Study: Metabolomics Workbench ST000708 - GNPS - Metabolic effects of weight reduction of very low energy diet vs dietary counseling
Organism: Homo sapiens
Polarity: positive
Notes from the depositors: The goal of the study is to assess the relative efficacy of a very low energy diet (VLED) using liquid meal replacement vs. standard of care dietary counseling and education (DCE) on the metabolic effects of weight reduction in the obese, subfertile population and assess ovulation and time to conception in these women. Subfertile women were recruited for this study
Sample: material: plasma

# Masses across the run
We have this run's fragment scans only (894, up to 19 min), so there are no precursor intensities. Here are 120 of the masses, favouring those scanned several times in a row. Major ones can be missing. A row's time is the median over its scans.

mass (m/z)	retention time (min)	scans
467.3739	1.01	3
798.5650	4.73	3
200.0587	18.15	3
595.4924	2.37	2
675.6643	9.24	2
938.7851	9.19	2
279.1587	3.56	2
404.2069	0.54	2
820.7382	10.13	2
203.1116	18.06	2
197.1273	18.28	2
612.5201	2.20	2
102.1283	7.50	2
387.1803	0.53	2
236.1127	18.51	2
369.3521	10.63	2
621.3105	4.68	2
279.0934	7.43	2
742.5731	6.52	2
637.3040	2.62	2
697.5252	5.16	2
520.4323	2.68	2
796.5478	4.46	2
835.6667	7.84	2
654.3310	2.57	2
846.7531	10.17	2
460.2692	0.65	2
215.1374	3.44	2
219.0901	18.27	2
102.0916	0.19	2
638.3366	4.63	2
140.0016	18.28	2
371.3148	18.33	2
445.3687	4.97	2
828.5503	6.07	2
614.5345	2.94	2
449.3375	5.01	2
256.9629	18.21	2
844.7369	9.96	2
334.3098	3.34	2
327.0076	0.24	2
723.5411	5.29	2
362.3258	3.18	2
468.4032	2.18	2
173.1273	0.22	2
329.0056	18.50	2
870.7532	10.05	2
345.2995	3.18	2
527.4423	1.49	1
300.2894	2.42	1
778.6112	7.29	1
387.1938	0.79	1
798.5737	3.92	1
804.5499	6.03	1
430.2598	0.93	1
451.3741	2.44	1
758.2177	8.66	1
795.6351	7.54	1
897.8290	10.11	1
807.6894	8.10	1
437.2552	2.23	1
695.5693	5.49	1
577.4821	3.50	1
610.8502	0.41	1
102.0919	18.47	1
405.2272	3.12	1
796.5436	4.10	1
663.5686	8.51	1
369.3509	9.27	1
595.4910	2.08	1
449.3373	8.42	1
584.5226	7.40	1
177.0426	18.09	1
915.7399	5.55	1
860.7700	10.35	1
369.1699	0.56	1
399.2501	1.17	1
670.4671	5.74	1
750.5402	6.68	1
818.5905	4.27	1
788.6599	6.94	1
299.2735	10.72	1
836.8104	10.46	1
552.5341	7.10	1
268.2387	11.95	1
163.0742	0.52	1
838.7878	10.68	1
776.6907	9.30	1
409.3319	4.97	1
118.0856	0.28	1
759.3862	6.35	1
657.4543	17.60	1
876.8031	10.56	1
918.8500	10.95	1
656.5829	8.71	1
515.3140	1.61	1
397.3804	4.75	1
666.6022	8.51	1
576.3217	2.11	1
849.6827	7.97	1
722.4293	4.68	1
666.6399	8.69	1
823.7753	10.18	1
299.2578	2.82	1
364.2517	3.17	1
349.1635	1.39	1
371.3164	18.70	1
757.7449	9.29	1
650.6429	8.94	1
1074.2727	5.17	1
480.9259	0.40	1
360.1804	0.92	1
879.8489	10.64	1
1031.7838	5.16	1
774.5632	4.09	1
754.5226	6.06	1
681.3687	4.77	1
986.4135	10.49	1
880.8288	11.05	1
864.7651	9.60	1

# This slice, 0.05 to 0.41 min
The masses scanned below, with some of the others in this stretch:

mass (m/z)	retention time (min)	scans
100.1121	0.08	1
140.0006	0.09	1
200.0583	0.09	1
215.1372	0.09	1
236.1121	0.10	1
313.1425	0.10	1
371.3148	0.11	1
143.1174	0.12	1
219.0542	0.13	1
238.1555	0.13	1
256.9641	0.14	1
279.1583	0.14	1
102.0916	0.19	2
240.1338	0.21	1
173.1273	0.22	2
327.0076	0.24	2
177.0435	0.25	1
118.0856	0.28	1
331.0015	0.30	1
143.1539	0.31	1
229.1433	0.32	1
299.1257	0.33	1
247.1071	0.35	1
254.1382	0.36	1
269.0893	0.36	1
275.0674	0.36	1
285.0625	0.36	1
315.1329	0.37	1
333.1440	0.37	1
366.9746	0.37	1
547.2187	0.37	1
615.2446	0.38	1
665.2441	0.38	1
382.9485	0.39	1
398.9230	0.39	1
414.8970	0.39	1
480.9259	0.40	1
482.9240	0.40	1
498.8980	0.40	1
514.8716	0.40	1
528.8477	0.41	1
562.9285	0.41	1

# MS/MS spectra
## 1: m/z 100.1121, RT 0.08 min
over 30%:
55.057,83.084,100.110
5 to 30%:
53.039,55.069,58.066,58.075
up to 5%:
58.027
Neutral losses: C3H6 to 58.066. Fragments with one fitting formula: 58.066 C3H8N+.

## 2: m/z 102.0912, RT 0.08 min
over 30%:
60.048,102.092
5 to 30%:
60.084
Ion formula probably C5H12NO+.

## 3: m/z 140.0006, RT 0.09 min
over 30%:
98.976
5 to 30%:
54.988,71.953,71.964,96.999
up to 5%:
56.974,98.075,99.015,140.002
Likely inorganic or metal-containing ion.

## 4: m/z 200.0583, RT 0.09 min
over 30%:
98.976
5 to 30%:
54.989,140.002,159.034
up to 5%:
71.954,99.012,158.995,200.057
Probably not a sample metabolite as such: calcium adduct ion, CaC7H14NO3+.

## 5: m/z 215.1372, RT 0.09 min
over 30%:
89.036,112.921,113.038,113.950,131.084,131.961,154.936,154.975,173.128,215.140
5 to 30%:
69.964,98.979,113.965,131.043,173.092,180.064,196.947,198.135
Ion formula probably C10H19N2O3+. This ion alone may not settle the call.

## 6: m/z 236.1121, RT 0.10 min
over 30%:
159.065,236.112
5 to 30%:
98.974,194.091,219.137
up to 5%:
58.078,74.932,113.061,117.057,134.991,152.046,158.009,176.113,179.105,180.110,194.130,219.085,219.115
Likely triacetin, CC(=O)OCC(COC(C)=O)OC(C)=O or a close isomer (C9H14O6, [M+NH4]+).
Annotated peaks: 236.112 = C9H18NO6+ precursor; 219.085 = C9H15O6+; 159.065 = C7H11O4+
Structure candidates for C9H14O6 [M+NH4]+, most likely first: triacetin, CC(=O)OCC(COC(C)=O)OC(C)=O, p=0.39; none of these, p=0.61

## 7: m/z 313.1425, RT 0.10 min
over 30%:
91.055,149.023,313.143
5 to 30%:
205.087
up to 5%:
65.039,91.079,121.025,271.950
Likely Benzyl butyl phthalate, CCCCOC(=O)c1ccccc1C(=O)OCc1ccccc1 or a close isomer (C19H20O4, [M+H]+). Likely class: Benzene and substituted derivatives.
Annotated peaks: 313.143 = C19H21O4+ precursor; 205.087 = C12H13O3+; 149.023 = C8H5O3+; 91.055 = C7H7+
Structure candidates for C19H20O4 [M+H]+, most likely first: Benzyl butyl phthalate, CCCCOC(=O)c1ccccc1C(=O)OCc1ccccc1, p=0.45; none of these, p=0.55

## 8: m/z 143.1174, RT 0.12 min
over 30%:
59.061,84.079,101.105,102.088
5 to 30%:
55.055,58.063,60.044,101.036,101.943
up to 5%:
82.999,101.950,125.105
Ion formula probably C7H15N2O+. This ion alone may not settle the call.

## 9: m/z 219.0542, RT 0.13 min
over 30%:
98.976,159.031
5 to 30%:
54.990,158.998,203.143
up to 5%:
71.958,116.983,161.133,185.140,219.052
Likely metal adduct ion.

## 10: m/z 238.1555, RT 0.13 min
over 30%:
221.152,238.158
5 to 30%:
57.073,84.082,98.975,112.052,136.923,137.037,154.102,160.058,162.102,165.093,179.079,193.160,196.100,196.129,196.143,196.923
Fragments with one fitting formula: 162.102 C9H12N3+, 84.082 C5H10N+.

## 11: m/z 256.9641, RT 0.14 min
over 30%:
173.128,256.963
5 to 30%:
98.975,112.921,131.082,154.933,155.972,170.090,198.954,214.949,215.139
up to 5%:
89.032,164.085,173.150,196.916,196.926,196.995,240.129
Likely inorganic or metal-containing ion.

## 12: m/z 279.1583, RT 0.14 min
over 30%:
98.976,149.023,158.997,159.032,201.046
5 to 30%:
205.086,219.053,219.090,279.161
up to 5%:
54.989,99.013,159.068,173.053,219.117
Probably not a sample metabolite as such: calcium adduct ion, CaC10H27N2O4+.

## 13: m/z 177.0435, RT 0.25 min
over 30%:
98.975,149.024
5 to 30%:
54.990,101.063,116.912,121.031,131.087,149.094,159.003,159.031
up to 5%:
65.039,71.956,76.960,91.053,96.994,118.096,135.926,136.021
Likely metal adduct ion.

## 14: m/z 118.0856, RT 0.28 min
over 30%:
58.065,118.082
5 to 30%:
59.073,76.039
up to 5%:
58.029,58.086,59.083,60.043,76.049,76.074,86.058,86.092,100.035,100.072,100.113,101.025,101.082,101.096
Neutral losses: C3H6 to 76.039, C2H4O2 to 58.065. Fragments with one fitting formula: 101.082 C3H9N4+, 76.039 C2H6NO2+, 58.065 C3H8N+, 58.029 C2H4NO+. Formula candidates: C5H12NO2+, score 0.40. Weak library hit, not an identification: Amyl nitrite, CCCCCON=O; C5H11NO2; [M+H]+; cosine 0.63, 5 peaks.

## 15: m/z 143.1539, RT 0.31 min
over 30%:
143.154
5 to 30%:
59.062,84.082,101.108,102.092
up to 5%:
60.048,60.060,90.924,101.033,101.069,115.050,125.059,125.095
Ion formula probably C8H19N2+. This spectrum alone may not be enough to confirm it.

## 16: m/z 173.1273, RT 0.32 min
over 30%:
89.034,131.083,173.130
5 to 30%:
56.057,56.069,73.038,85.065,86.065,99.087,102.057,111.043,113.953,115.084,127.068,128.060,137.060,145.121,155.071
Ion formula probably C8H17N2O2+. May be an in-source fragment.
Annotated peaks: 173.130 = C8H17N2O2+ precursor; 131.083 = C5H11N2O2+; 89.034 = C2H5N2O2+; 85.065 = C5H9O+

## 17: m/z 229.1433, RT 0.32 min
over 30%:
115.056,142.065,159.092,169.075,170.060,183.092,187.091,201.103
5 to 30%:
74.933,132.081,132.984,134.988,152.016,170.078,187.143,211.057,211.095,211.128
Ion formula probably C12H21O4+. This spectrum alone may not be enough to confirm it. Some main peaks are unassigned, so the spectrum may be mixed.

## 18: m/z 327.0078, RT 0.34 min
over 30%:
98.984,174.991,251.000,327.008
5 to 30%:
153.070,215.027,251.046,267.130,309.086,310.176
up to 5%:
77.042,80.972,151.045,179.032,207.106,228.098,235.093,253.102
Likely formula C9H18Cl3O4P ([M+H]+, ion C9H19Cl3O4P+). Likely class: Organic phosphoric acids and derivatives. A better scan would help confirm this.
Structure candidates for C9H18Cl3O4P [M+H]+, most likely first: Tris(1-chloro-2-propyl)phosphate, CC(CCl)OP(=O)(OC(C)CCl)OC(C)CCl, p=0.38; Tris(2-chloropropyl) phosphate, CC(Cl)COP(=O)(OCC(C)Cl)OCC(C)Cl, p=0.09; Tris(3-chloropropyl) phosphate, O=P(OCCCCl)(OCCCCl)OCCCCl, p=0.03; bis(1-chloropropan-2-yl) 2-chloropropyl phosphate, CC(Cl)COP(=O)(OC(C)CCl)OC(C)CCl, p=0.03; none of these, p=0.47

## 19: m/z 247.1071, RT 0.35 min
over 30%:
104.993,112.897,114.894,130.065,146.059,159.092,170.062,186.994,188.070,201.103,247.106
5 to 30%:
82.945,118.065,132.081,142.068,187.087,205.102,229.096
The ion is C13H15N2O3+. A better scan would help confirm this.

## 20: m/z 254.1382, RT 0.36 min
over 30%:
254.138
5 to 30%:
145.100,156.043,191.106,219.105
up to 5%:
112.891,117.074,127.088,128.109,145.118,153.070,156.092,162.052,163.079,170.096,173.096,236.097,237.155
Ion formula probably C13H20NO4+.
Annotated peaks: 254.138 = C13H20NO4+ precursor; 191.106 = C12H15O2+; 173.096 = C12H13O+; 170.096 = C12H12N+; 156.092 = C12H12+•; 156.043 = C7H8O4+•; 153.070 = C12H9+

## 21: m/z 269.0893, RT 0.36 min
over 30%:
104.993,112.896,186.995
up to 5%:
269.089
Ion formula probably C10H13N4O5+.

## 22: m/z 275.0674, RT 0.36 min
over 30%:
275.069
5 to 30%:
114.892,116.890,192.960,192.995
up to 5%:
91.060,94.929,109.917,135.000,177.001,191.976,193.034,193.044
Ion formula probably C13H16KO4+. This ion alone may not settle the call.

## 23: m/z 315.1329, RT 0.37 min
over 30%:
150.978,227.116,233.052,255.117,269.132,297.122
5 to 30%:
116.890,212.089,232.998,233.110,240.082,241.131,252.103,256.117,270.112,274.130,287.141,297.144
Neutral losses: H2O to 297.122, CH3NO to 270.112.

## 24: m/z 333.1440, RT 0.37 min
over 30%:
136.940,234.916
Ion formula probably C17H21N2O5+. A better scan would help confirm this. Some main peaks are unassigned, so the spectrum may be mixed.

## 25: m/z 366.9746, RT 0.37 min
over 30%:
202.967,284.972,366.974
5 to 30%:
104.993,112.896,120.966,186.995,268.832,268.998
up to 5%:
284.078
Likely inorganic or metal-containing ion.

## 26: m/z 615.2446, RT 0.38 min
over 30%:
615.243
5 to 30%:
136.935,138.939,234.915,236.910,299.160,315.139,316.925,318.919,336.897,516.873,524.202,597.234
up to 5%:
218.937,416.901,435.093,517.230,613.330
Ion formula probably C33H35N4O8+. A better scan would help confirm this.

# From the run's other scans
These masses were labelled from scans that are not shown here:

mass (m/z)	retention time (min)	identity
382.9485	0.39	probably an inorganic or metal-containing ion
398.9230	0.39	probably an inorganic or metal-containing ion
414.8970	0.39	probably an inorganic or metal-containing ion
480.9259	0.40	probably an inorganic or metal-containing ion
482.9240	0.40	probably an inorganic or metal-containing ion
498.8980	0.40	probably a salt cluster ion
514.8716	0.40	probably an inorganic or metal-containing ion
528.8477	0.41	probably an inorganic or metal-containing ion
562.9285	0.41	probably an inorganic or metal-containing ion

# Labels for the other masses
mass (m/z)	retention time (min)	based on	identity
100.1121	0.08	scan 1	unknown
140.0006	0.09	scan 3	probably an inorganic or metal-containing ion
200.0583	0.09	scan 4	probably a calcium adduct ion
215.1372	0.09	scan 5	tentatively C10H19N2O3+
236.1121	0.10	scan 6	likely triacetin or an isomer, C9H14O6 [M+NH4]+
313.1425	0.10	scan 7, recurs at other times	likely Benzyl butyl phthalate or an isomer, C19H20O4 [M+H]+, usually a lab contaminant (perhaps background, or a peak's tail)
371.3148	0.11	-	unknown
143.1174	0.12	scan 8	tentatively C7H15N2O+
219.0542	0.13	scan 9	probably a metal adduct ion
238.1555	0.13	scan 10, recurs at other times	unknown (perhaps background, or a peak's tail)
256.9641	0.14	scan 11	probably an inorganic or metal-containing ion
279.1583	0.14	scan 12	probably a calcium adduct ion
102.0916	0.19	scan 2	tentatively C5H12NO+
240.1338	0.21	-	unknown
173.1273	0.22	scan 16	tentatively C8H17N2O2+
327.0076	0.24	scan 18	probably C9H18Cl3O4P [M+H]+
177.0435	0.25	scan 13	probably a metal adduct ion
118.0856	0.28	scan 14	unknown
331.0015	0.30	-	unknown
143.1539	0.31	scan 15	tentatively C8H19N2+
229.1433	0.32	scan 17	tentatively C12H21O4+ (the spectrum may be mixed)
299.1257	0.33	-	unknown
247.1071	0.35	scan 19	probably C13H15N2O3+
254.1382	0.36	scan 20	tentatively C13H20NO4+
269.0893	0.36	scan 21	tentatively C10H13N4O5+
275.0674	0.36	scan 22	tentatively C13H16KO4+
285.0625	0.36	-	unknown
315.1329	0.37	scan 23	unknown
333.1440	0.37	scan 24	tentatively C17H21N2O5+ (the spectrum may be mixed)
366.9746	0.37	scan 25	probably an inorganic or metal-containing ion
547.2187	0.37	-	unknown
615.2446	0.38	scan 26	tentatively C33H35N4O8+
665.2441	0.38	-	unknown